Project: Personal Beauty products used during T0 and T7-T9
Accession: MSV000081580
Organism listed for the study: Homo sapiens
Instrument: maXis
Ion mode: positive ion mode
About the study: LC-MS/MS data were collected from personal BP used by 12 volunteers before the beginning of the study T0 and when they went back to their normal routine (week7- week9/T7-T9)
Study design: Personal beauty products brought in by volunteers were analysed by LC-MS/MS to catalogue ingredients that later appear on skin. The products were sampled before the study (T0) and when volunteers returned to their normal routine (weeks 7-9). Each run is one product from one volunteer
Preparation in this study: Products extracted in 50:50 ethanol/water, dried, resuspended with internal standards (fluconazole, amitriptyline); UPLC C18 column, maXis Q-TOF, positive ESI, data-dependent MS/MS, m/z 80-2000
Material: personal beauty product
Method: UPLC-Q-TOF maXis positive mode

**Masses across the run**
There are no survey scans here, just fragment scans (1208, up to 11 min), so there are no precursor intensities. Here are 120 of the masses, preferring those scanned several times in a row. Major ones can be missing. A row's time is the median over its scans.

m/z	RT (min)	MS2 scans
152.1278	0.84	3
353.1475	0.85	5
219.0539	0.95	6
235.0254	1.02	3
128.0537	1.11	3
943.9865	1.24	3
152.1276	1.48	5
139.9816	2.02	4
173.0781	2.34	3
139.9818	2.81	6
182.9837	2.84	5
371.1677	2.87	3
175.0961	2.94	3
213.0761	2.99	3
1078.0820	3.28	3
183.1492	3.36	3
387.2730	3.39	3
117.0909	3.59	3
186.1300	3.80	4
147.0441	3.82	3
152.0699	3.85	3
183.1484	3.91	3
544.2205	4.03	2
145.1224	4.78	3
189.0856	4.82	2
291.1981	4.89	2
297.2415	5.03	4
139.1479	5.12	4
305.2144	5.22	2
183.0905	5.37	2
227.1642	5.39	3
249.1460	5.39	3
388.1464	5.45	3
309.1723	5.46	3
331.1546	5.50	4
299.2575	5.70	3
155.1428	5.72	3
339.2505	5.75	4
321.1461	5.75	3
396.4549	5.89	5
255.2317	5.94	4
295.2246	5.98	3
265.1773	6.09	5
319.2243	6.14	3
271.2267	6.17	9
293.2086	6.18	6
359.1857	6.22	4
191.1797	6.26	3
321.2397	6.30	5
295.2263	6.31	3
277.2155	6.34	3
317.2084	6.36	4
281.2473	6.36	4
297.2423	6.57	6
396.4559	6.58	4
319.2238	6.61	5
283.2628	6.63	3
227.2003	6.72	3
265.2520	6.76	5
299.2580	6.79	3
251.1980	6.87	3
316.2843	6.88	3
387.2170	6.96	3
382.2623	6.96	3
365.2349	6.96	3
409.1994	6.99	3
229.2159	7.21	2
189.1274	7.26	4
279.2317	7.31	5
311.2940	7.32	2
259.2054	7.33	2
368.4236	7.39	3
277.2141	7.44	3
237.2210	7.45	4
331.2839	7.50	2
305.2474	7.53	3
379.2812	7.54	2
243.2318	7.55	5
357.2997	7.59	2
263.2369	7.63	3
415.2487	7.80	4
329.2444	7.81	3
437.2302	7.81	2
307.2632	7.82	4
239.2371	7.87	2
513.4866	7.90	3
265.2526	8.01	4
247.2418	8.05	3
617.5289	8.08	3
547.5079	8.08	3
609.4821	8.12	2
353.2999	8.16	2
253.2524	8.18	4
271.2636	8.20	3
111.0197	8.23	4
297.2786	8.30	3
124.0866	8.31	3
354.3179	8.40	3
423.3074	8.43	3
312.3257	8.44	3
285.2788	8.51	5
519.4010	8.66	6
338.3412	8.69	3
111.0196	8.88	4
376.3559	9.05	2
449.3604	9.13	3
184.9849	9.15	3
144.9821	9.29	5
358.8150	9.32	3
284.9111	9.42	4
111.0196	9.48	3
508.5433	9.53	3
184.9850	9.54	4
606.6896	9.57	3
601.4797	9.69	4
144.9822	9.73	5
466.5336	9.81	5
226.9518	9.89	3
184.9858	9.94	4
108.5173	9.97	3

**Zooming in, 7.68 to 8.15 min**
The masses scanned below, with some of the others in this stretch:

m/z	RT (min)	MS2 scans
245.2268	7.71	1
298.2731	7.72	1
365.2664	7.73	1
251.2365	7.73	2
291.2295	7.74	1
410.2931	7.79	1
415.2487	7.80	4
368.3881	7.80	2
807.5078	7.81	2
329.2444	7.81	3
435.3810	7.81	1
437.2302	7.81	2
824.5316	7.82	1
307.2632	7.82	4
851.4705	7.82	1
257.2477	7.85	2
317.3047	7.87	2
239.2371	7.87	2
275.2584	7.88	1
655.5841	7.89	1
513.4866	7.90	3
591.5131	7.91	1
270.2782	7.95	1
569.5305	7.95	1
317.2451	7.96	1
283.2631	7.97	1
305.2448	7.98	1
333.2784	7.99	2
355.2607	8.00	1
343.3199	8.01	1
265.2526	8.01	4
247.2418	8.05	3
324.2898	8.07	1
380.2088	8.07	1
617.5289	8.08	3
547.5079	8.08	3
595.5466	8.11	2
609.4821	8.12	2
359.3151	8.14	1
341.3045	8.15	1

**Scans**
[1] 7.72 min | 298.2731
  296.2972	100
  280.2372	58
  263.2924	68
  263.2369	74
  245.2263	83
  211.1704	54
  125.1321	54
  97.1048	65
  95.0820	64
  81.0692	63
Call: Ion formula probably C18H36NO2+. Much of the strong signal is not assigned to this ion.

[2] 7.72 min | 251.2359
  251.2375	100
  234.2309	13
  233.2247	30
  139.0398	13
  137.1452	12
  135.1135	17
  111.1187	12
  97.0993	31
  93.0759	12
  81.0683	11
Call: Ion formula probably C17H31O+.

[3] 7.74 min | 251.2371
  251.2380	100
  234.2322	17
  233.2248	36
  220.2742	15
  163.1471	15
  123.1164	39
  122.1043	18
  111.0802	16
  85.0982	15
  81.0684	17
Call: Composition C17H31O+; not identified further.

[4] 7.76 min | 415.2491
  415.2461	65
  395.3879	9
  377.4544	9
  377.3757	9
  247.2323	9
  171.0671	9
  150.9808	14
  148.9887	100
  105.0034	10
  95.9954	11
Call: No formula scored well. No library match.

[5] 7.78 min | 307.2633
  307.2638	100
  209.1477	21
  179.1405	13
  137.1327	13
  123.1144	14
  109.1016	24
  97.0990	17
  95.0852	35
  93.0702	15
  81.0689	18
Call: Composition C20H35O2+; not identified further.

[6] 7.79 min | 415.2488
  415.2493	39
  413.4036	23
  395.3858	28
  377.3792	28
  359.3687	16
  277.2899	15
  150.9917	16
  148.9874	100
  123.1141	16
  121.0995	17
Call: No formula scored well. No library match.

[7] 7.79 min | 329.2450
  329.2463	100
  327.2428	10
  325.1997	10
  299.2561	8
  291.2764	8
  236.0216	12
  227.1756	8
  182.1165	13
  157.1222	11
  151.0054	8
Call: Composition C20H34NaO2+; not identified further. Another ion of the same compound would help confirm this.

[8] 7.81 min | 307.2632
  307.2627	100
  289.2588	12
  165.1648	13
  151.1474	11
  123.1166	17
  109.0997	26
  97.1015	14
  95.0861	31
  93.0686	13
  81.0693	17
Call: Composition C20H35O2+; not identified further.
Fragment ions:
  81.0693: C6H9+
  93.0686: C7H9+
  95.0861: C7H11+
  97.1015: C7H13+
  109.0997: C8H13+
  123.1166: C9H15+
  151.1474: C11H19+
  165.1648: C12H21+
  307.2627: C20H35O2+ precursor

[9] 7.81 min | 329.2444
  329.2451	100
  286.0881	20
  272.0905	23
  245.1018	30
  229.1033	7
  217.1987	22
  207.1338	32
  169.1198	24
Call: Composition C20H34NaO2+; not identified further. Another ion of the same compound would help confirm this.

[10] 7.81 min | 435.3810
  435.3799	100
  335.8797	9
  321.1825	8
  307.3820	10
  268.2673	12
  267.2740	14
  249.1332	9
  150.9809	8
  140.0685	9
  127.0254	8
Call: Ion formula probably C26H52NaO3+. Another ion of the same compound would help confirm this.

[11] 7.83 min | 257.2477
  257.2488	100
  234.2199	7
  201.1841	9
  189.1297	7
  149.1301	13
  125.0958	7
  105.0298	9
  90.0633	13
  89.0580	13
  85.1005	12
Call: Ion formula probably C16H33O2+.

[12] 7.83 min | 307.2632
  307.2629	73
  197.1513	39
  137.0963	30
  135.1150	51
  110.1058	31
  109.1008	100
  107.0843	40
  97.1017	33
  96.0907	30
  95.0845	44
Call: Composition C20H35O2+; not identified further.

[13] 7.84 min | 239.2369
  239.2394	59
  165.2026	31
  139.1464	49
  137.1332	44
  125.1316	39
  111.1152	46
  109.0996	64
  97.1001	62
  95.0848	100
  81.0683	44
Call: Low-mass fragments fit 137.1332 C10H17+, 125.1316 C9H17+, 97.1001 C7H13+. No formula scored well. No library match.

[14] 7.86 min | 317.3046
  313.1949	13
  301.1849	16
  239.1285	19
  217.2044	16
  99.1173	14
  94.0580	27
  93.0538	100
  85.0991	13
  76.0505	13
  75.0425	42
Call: Ion C19H41O3+, likely [M+H]+ of C19H40O3; structure open. Much of the strong signal is not assigned to this ion.

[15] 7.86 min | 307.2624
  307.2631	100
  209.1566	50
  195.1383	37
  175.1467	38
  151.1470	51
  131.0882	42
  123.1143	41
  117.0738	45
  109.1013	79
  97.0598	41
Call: Composition C20H35O2+; not identified further. Much of the strong signal is not assigned to this ion.

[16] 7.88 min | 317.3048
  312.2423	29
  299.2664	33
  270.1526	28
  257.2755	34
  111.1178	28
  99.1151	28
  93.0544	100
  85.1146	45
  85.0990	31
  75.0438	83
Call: A weak lead: MG O-16:0, C19H40O3, [M+H]+. Much of the strong signal is not assigned to this ion.

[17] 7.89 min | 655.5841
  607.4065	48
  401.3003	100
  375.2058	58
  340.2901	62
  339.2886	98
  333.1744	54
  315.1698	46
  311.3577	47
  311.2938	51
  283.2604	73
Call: Appears at about the same time as scan 16, and together they fit one molecule, C19H40O3, as [M+H]+ there and [2M+Na]+ here. The ion is then C38H80NaO6+.

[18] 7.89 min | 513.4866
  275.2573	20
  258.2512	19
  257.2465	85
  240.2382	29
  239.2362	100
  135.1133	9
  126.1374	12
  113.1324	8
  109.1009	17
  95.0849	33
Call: Composition C32H65O4+; not identified further.
Fragment ions:
  95.0849: C7H11+
  109.1009: C8H13+
  113.1324: C8H17+
  239.2362: C16H31O+
  257.2465: C16H33O2+
  275.2573: C16H35O3+

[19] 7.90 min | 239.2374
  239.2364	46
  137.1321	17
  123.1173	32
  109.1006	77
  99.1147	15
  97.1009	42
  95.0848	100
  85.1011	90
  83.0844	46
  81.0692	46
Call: Composition C16H31O+; not identified further. May be an in-source fragment.
Fragment ions:
  81.0692: C6H9+
  83.0844: C6H11+
  85.1011: C6H13+
  95.0848: C7H11+
  97.1009: C7H13+
  109.1006: C8H13+
  123.1173: C9H15+
  137.1321: C10H17+
  239.2364: C16H31O+ precursor

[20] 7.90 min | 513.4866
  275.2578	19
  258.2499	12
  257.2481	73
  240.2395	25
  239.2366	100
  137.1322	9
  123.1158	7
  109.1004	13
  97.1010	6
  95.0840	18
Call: Composition C32H65O4+; not identified further.
Fragment ions:
  97.1010: C7H13+
  109.1004: C8H13+
  123.1158: C9H15+
  137.1322: C10H17+
  239.2366: C16H31O+
  257.2481: C16H33O2+
  275.2578: C16H35O3+

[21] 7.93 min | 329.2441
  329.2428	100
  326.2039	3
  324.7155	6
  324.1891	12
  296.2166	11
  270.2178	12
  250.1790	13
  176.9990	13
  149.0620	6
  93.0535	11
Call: Ion formula probably C20H34NaO2+. Another ion of the same compound would help confirm this.

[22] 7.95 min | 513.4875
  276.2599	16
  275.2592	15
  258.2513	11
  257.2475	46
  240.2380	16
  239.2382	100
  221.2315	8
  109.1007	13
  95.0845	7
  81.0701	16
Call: Ion formula probably C32H65O4+.
Fragment ions:
  81.0701: C6H9+
  95.0845: C7H11+
  109.1007: C8H13+
  239.2382: C16H31O+
  257.2475: C16H33O2+
  275.2592: C16H35O3+

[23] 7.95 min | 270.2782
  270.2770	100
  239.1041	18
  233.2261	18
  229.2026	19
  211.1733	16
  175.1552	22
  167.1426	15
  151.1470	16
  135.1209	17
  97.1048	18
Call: Ion formula probably C17H36NO+. This scan alone may not settle the call. Much of the strong signal is not assigned to this ion.

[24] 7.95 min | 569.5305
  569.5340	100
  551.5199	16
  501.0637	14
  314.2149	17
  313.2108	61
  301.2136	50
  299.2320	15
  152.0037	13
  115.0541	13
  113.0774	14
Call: Mass differences fit H2O to 551.5199. Low-mass fragments fit 115.0541 C9H7+. Tentative formulas, best first: C34H69N2O4+ 0.37. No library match.

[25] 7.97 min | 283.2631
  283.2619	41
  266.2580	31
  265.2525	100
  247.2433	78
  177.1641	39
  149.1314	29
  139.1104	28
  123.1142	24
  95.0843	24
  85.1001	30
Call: Composition C18H35O2+; not identified further.
Fragment ions:
  85.1001: C6H13+
  95.0843: C7H11+
  139.1104: C9H15O+
  149.1314: C11H17+
  247.2433: C18H31+ (2 H2O lost)
  265.2525: C18H33O+ (H2O lost)
  283.2619: C18H35O2+ precursor

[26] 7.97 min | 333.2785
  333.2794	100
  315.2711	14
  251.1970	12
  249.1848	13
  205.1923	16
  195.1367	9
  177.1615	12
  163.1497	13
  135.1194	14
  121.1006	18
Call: Composition C22H37O2+; not identified further.

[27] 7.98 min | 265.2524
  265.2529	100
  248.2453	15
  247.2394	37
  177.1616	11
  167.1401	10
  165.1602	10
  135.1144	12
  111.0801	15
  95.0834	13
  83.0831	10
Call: Composition C18H33O+; not identified further.

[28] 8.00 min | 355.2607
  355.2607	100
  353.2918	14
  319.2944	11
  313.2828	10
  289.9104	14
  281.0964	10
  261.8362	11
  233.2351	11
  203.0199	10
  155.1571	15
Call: Composition C22H36NaO2+; not identified further. Another ion of the same compound would help confirm this.

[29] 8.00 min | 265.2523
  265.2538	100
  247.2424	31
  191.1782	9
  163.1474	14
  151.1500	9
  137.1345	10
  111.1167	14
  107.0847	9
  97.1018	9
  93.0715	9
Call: Composition C18H33O+; not identified further.

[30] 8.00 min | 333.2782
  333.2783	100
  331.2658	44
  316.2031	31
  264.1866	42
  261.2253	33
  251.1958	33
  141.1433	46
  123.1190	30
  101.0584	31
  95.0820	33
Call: Composition C22H37O2+; not identified further. This scan alone may not settle the call. Much of the strong signal is not assigned to this ion.

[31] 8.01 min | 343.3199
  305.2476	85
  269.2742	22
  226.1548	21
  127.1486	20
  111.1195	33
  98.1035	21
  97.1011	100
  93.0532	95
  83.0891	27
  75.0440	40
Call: A weak lead: MG O-18:1, C21H42O3, [M+H]+.

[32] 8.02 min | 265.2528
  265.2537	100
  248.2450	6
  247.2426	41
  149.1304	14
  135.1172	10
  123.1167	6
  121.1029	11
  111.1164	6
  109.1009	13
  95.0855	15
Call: Ion C18H33O+, likely [M+H-H2O]+ of C18H34O2; structure open. Likely class: Fatty Acyls.
Fragment ions:
  95.0855: C7H11+
  109.1009: C8H13+
  111.1164: C8H15+
  123.1167: C9H15+
  135.1172: C10H15+
  247.2426: C18H31+ (H2O lost)
  265.2537: C18H33O+ precursor

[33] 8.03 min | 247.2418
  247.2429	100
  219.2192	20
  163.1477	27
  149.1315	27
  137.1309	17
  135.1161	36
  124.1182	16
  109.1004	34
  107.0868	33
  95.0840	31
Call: Comes out with scan 32, and together they fit one molecule, C18H34O2, as [M+H-H2O]+ there and [M+H-2H2O]+ here. That would make the ion C18H31+.
Fragment ions:
  107.0868: C8H11+
  109.1004: C8H13+
  135.1161: C10H15+
  149.1315: C11H17+ (C7H14 lost)
  163.1477: C12H19+ (C6H12 lost)
  247.2429: C18H31+ precursor

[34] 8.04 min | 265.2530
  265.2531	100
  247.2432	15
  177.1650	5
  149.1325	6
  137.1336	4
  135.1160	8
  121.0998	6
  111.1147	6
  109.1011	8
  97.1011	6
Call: Ion C18H33O+, likely [M+H-H2O]+ of C18H34O2; structure open. Likely class: Fatty Acyls.
Fragment ions:
  97.1011: C7H13+
  109.1011: C8H13+
  121.0998: C9H13+
  135.1160: C10H15+
  137.1336: C10H17+
  149.1325: C11H17+
  177.1650: C13H21+ (C5H12O lost)
  247.2432: C18H31+ (H2O lost)
  265.2531: C18H33O+ precursor

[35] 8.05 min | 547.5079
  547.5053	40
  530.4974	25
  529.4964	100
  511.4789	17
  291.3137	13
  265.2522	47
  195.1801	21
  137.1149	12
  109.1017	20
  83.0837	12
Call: Ion formula probably C36H67O3+.
Fragment ions:
  109.1017: C8H13+
  265.2522: C18H33O+
  529.4964: C36H65O2+ (H2O lost)
  547.5053: C36H67O3+ precursor

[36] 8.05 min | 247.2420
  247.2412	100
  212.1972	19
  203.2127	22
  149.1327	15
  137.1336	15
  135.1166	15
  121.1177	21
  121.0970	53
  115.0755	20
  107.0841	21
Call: Comes out with scan 32, and together they fit one molecule, C18H34O2, as [M+H-H2O]+ there and [M+H-2H2O]+ here. So this ion is probably C18H31+.

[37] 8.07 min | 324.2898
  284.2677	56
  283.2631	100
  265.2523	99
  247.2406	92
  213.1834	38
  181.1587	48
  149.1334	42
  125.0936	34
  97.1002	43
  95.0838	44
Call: Ion formula probably C20H38NO2+.
Fragment ions:
  97.1002: C7H13+
  149.1334: C11H17+
  181.1587: C12H21O+
  213.1834: C13H25O2+
  247.2406: C18H31+ (C2H7NO2 lost)
  265.2523: C18H33O+ (C2H5NO lost)
  283.2631: C18H35O2+ (C2H3N lost)

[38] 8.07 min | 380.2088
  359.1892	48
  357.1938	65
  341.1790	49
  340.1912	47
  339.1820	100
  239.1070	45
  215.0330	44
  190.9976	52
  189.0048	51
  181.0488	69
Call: No formula scored well. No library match.

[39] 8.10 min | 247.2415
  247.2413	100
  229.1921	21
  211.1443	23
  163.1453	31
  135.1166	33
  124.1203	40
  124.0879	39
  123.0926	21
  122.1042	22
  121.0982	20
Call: Appears at about the same time as scan 32, and the two masses fit one molecule, C18H34O2, as [M+H-H2O]+ there and [M+H-2H2O]+ here. So this ion is probably C18H31+.

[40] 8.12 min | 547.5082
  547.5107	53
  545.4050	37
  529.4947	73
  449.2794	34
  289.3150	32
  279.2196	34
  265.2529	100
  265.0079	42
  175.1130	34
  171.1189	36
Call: Ion formula probably C36H67O3+. Much of the strong signal is not assigned to this ion.

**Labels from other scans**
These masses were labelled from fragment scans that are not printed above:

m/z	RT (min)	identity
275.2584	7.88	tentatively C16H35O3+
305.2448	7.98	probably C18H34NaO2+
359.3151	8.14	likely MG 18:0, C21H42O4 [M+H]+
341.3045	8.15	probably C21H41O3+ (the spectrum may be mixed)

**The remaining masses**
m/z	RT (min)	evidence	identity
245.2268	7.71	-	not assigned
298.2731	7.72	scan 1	tentatively C18H36NO2+ (the spectrum may be mixed)
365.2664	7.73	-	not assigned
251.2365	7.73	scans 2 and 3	tentatively C17H31O+
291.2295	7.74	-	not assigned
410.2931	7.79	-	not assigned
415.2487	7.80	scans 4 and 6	not assigned
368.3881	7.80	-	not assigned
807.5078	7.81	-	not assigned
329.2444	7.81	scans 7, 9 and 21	probably C20H34NaO2+
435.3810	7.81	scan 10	tentatively C26H52NaO3+
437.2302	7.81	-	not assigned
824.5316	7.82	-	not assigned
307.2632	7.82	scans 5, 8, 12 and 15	probably C20H35O2+
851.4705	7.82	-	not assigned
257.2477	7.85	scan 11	tentatively C16H33O2+
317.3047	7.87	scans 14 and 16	tentatively MG O-16:0, C19H40O3 [M+H]+ (the spectrum may be mixed)
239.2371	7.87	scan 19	C16H31O+
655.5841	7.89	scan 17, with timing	probably [2M+Na]+ of the molecule that gives 317.3047 (tentatively MG O-16:0)
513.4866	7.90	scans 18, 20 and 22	C32H65O4+
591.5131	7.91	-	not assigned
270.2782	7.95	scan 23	tentatively C17H36NO+ (the spectrum may be mixed)
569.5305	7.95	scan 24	not assigned
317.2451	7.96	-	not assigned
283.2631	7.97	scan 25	C18H35O2+
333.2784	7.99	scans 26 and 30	probably C22H37O2+
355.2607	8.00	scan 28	probably C22H36NaO2+
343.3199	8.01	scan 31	tentatively MG O-18:1, C21H42O3 [M+H]+
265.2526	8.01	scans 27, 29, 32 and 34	probably C18H34O2 [M+H-H2O]+
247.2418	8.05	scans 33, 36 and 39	C18H31+
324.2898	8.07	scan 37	tentatively C20H38NO2+
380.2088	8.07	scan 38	not assigned
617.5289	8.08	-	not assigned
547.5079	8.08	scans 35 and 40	tentatively C36H67O3+
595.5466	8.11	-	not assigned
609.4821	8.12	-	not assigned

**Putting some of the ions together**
- At 7.87 min, 2 masses probably come from one molecule, tentatively MG O-16:0 (C19H40O3): 317.3047 [M+H]+ and 655.5841 [2M+Na]+.